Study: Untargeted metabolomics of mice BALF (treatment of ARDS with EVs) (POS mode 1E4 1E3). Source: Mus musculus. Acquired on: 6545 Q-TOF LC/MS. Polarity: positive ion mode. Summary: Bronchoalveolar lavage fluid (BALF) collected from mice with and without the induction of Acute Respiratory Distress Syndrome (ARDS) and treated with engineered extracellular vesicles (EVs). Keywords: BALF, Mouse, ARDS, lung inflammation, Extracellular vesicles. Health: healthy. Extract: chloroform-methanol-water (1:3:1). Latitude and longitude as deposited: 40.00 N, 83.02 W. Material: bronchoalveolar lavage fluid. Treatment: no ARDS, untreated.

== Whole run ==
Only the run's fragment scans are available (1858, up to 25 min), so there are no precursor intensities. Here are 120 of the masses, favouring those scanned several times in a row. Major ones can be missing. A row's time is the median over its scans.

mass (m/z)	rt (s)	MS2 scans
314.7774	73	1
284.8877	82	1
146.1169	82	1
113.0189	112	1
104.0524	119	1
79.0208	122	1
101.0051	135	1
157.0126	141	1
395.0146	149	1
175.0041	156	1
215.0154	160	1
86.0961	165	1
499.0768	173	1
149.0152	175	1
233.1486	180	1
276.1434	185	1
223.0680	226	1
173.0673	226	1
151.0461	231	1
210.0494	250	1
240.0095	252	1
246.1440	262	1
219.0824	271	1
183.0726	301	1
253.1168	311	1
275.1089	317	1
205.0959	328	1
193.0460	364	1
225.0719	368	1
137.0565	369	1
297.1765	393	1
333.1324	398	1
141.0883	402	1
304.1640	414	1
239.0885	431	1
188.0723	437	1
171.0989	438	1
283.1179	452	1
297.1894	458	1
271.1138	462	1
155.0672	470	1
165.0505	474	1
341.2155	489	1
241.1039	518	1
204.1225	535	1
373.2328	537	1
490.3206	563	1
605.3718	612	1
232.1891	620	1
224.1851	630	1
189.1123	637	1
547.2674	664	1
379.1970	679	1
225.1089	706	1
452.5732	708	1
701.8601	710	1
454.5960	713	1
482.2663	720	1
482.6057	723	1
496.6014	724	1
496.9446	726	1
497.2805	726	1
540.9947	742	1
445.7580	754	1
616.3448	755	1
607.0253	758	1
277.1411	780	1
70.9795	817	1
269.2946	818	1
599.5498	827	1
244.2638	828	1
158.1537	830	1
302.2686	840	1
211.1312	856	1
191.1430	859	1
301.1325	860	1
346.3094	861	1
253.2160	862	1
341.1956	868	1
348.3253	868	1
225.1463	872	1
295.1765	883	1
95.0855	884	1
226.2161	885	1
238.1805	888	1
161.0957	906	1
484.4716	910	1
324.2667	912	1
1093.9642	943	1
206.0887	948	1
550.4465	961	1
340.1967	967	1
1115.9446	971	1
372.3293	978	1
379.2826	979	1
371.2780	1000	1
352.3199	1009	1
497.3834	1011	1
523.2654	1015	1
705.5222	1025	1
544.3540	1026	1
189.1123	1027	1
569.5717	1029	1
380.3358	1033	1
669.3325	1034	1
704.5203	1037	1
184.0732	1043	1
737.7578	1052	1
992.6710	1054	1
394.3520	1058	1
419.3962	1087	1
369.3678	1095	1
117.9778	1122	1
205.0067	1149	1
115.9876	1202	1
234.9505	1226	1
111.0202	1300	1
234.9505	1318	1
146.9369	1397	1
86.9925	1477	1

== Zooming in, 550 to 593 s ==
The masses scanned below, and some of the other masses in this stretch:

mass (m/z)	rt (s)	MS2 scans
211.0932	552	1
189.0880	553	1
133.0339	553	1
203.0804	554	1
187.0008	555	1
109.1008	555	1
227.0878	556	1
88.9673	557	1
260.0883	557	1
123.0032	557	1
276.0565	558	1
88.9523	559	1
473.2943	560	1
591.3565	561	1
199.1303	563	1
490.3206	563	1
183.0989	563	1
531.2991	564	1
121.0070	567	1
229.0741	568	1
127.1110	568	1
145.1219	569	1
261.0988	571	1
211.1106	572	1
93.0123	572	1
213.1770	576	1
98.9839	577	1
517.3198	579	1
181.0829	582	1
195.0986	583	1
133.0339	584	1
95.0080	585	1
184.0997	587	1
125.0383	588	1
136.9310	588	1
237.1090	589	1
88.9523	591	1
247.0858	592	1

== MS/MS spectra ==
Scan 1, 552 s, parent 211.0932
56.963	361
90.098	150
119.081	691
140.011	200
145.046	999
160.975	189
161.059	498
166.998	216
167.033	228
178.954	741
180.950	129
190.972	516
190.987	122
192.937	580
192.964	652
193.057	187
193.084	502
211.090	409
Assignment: Tentative composition C9H16NaO4+. Much of the strong signal is not assigned to this ion.

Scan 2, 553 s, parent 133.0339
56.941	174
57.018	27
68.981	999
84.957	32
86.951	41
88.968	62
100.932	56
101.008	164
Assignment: Likely magnesium adduct ion: MgC3H9O4+. (p = 0.74)

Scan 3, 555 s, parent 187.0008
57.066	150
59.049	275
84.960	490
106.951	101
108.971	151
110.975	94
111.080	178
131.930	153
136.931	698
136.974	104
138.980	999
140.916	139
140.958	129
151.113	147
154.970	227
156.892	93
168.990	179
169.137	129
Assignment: Tentative composition C5H4ClN4O2+. A better scan would help confirm this. Much of the strong signal is not assigned to this ion.

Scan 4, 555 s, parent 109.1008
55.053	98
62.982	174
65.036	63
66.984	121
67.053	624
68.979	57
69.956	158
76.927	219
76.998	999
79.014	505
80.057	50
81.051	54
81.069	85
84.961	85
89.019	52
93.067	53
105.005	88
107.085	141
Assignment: Composition C8H13+; not identified further. A better scan would help confirm this. Much of the strong signal is not assigned to this ion.

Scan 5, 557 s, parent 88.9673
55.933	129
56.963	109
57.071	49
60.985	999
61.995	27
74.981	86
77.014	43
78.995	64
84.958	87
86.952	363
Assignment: Reads as inorganic or metal-containing ion. (p = 0.80)

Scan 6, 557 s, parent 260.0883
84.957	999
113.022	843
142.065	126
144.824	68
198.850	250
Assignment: Tentative composition C12H15NNaO4+.

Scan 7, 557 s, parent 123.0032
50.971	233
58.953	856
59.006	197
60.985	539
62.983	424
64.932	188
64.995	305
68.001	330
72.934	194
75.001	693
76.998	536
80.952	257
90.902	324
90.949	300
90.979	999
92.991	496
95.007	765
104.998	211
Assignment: Reads as inorganic or metal-containing ion. A better scan would help confirm this. (p = 0.71)

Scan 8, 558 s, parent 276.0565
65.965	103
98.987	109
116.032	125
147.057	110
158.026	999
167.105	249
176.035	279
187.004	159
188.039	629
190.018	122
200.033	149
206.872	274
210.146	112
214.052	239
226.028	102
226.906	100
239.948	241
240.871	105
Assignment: No formula scored well. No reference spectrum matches.

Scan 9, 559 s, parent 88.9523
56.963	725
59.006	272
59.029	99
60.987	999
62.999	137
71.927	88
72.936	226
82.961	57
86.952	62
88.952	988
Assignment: Reads as inorganic or metal-containing ion. (p = 0.80)

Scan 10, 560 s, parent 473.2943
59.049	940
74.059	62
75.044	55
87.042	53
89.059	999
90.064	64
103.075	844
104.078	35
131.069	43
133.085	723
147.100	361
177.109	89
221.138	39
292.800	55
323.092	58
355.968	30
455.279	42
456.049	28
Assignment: Tentatively COCCOCCOCCOCCOCCOCCOCCOCCOCCOCCO (C21H44O11, [M+H]+). (p = 0.52). Likely class: Organooxygen compounds.
Structure candidates for C21H44O11 [M+H]+, most likely first: COCCOCCOCCOCCOCCOCCOCCOCCOCCOCCO (0.52); something else (0.48)
Peaks: 147.100 = C7H15O3+; 133.085 = C6H13O3+; 131.069 = C6H11O3+; 103.075 = C5H11O2+; 89.059 = C4H9O2+; 75.044 = C3H7O2+; 59.049 = C3H7O+

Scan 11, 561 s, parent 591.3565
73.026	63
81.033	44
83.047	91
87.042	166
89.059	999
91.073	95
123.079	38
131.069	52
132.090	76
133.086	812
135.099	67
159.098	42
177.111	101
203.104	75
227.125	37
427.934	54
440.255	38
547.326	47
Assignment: Tentatively HO-PEG13-OH, OCCOCCOCCOCCOCCOCCOCCOCCOCCOCCOCCOCCOCCO (C26H54O14, [M+H]+). (p = 0.57). Likely class: Organooxygen compounds.
Structure candidates for C26H54O14 [M+H]+, most likely first: HO-PEG13-OH, OCCOCCOCCOCCOCCOCCOCCOCCOCCOCCOCCOCCOCCO (0.57); something else (0.43)
Peaks: 547.326 = C24H51O13+ (loss of C2H4O); 177.111 = C8H17O4+; 133.086 = C6H13O3+; 131.069 = C6H11O3+; 89.059 = C4H9O2+; 81.033 = C5H5O+

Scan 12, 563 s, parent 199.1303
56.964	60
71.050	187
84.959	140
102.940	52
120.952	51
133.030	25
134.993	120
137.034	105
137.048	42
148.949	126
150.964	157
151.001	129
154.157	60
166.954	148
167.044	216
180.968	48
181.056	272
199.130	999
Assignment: No formula scored well. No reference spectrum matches.

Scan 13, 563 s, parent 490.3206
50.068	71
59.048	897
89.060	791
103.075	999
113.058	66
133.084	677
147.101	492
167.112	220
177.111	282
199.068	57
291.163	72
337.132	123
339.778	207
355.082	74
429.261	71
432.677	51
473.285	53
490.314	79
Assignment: Comes out with scan 10, and together they fit one molecule, C21H44O11, as [M+H]+ there and [M+NH4]+ here. Likely COCCOCCOCCOCCOCCOCCOCCOCCOCCOCCO (C21H44O11, [M+NH4]+). (p = 0.71). Likely class: Organooxygen compounds.
Structure candidates for C21H44O11 [M+NH4]+, most likely first: COCCOCCOCCOCCOCCOCCOCCOCCOCCOCCO (0.71); something else (0.29)
Peaks: 177.111 = C8H17O4+; 147.101 = C7H15O3+ from *CCOCCOCCOC; 133.084 = C6H13O3+; 103.075 = C5H11O2+ from *CCOCCOC; 89.060 = C4H9O2+; 59.048 = C3H7O+

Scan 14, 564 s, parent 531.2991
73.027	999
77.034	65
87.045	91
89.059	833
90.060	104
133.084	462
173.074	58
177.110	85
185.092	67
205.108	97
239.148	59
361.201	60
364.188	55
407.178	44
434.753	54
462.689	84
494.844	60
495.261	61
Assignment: Tentative composition C23H47O13+. Another ion of the same compound would help confirm this. (p = 0.82).
Peaks: 239.148 = C10H23O6+; 205.108 = C9H17O5+; 177.110 = C8H17O4+; 89.059 = C4H9O2+; 73.027 = C3H5O2+

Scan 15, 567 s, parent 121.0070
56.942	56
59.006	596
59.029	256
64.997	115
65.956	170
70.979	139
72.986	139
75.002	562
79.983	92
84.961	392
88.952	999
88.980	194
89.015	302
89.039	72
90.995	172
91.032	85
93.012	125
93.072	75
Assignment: Reads as inorganic or metal-containing ion. A better scan would help confirm this. (p = 0.78)

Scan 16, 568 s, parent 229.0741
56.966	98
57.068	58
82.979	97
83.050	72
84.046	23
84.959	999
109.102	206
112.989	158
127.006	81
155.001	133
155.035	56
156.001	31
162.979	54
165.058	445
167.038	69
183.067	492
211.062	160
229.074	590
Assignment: Likely calcium adduct ion: CaC9H17O4+. (p = 0.60)

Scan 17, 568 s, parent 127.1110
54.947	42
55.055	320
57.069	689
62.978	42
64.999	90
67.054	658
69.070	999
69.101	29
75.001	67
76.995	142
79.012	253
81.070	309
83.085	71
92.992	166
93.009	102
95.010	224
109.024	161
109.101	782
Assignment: C8H15O+; most likely C8H14O as [M+H]+. No structure assigned. (p = 0.80). Likely class: Organooxygen compounds.
Structure candidates for C8H14O [M+H]+, most likely first: sulcatone, CC(=O)CCC=C(C)C (0.19); 5-Octen-2-one, CCC=CCCC(C)=O (0.07); 3,3-dimethylcyclohexan-1-one, CC1(C)CCCC(=O)C1 (0.04); 5-Methyl-5-hepten-2-one, CC=C(C)CCC(C)=O (0.03); something else (0.67)
Peaks: 109.101 = C8H13+ (loss of H2O); 83.085 = C6H11+ (loss of C2H4O); 81.070 = C6H9+ (loss of C2H6O); 69.070 = C5H9+ (loss of C3H6O); 67.054 = C5H7+ (loss of C3H8O); 57.069 = C4H9+ (loss of C4H6O); 55.055 = C4H7+ (loss of C4H8O)

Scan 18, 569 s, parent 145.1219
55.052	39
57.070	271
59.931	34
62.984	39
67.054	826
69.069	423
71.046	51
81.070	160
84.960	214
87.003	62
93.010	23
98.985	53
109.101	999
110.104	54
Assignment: C8H17O2+; most likely C8H16O2 as [M+H]+. No structure assigned. (p = 0.93).
Peaks: 109.101 = C8H13+ (loss of 2 H2O); 81.070 = C6H9+; 69.069 = C5H9+ (loss of C3H8O2); 67.054 = C5H7+; 57.070 = C4H9+ (loss of C4H8O2)

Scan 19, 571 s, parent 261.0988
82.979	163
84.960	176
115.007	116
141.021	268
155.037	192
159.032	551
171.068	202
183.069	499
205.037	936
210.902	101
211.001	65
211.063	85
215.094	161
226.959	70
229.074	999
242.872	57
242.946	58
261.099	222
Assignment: Likely calcium adduct ion: CaC10H21O5+. A better scan would help confirm this. (p = 0.69)

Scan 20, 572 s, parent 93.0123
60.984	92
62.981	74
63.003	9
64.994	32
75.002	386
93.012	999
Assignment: CH5N2OS+; most likely CH4N2OS as [M+H]+. No structure assigned. (p = 0.82).
Structure candidates for CH4N2OS [M+H]+, most likely first: hydroxythiourea, NC(=S)NO (0.11); diazenyl-methyl-oxidosulfanium, C[S+]([O-])N=N (0.07); hydroxy (1E)-N-aminomethanimidothioate, NN=CSO (0.04); hydroxy carbamimidothioate, N=C(N)SO (0.03); methoxysulfanyldiazene, COSN=N (0.03); something else (0.72)

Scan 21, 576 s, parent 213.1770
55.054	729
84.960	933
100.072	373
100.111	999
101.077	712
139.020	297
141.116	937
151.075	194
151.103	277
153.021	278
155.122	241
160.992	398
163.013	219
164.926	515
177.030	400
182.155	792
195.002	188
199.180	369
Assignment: No formula scored well. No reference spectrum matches.

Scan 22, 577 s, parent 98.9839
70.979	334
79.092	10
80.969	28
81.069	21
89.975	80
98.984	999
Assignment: Reads as inorganic or metal-containing ion. A better scan would help confirm this. (p = 0.70)

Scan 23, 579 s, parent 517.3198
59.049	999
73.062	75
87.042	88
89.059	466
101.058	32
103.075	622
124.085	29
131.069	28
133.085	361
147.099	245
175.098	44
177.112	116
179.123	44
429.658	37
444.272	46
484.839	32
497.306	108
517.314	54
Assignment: Tentatively COCCOCCOCCOCCOCCOCCOCCOCCOCCOCCOCCO (C23H48O12, [M+H]+). (p = 0.63). Likely class: Organooxygen compounds.
Structure candidates for C23H48O12 [M+H]+, most likely first: COCCOCCOCCOCCOCCOCCOCCOCCOCCOCCOCCO (0.63); something else (0.37)
Peaks: 517.314 = C23H49O12+ (precursor); 177.112 = C8H17O4+; 133.085 = C6H13O3+; 103.075 = C5H11O2+; 89.059 = C4H9O2+; 59.049 = C3H7O+

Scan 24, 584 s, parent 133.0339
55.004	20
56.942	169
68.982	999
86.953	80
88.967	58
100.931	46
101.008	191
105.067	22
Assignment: Likely magnesium adduct ion: MgC3H9O4+. (p = 0.74)

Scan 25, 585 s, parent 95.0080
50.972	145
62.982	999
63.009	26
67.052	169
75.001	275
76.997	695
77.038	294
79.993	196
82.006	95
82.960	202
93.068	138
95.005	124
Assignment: Precursor loses H2O to 76.997, HF to 75.001, CH4O to 62.982. No formula scored well. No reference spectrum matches.

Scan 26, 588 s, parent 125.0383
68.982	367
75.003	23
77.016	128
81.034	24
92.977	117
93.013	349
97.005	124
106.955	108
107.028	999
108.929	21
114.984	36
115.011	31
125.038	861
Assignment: Likely aluminium adduct ion: AlC2H10O4+. (p = 0.79)

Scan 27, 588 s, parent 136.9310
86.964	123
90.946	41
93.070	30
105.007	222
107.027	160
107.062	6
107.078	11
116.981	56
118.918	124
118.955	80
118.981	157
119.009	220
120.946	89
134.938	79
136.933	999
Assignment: Reads as inorganic or metal-containing ion. A better scan would help confirm this. (p = 0.63)

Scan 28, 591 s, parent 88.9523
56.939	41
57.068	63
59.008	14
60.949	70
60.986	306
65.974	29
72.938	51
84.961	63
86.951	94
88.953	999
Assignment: Reads as inorganic or metal-containing ion. (p = 0.80)

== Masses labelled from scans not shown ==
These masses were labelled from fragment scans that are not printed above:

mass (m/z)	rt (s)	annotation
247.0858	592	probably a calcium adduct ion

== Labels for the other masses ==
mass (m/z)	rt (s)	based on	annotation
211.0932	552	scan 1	tentatively C9H16NaO4+ (the spectrum may be mixed)
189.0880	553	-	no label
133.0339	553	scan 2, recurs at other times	probably a magnesium adduct ion (perhaps background, or a peak's tail)
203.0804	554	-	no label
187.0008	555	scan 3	tentatively C5H4ClN4O2+ (the spectrum may be mixed)
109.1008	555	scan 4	probably C8H13+ (the spectrum may be mixed)
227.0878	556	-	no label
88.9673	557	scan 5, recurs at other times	probably an inorganic or metal-containing ion (perhaps background, or a peak's tail)
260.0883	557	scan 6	tentatively C12H15NNaO4+
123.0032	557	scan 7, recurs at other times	probably an inorganic or metal-containing ion (perhaps background, or a peak's tail)
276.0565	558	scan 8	no label
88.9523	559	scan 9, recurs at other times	probably an inorganic or metal-containing ion (perhaps background, or a peak's tail)
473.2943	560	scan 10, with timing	probably [M+H]+ of the molecule that gives 490.3206 (likely COCCOCCOCCOCCOCCOCCOCCOCCOCCOCCO), usually a lab contaminant
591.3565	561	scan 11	tentatively HO-PEG13-OH, C26H54O14 [M+H]+, usually a lab contaminant
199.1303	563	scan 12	no label
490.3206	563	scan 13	likely COCCOCCOCCOCCOCCOCCOCCOCCOCCOCCO, C21H44O11 [M+NH4]+, usually a lab contaminant
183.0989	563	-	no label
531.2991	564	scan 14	tentatively C23H47O13+
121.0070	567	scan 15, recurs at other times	probably an inorganic or metal-containing ion (perhaps background, or a peak's tail)
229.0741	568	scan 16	probably a calcium adduct ion
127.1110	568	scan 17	probably C8H14O [M+H]+
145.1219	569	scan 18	probably C8H16O2 [M+H]+
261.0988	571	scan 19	probably a calcium adduct ion
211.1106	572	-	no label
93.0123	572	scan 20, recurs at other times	probably CH4N2OS [M+H]+ (perhaps background, or a peak's tail)
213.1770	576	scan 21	no label
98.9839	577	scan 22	probably an inorganic or metal-containing ion
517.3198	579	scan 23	tentatively COCCOCCOCCOCCOCCOCCOCCOCCOCCOCCOCCO, C23H48O12 [M+H]+, usually a lab contaminant
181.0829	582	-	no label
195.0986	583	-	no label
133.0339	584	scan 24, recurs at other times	probably a magnesium adduct ion (perhaps background, or a peak's tail)
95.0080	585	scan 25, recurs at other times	no label (perhaps background, or a peak's tail)
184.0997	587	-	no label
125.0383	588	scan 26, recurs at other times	probably an aluminium adduct ion (perhaps background, or a peak's tail)
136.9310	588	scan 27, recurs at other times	probably an inorganic or metal-containing ion (perhaps background, or a peak's tail)
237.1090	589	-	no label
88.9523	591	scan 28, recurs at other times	probably an inorganic or metal-containing ion (perhaps background, or a peak's tail)

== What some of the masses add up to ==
- At 563 s, 2 masses probably come from one molecule, likely COCCOCCOCCOCCOCCOCCOCCOCCOCCOCCO (C21H44O11), usually a lab contaminant: 490.3206 [M+NH4]+ and 473.2943 [M+H]+.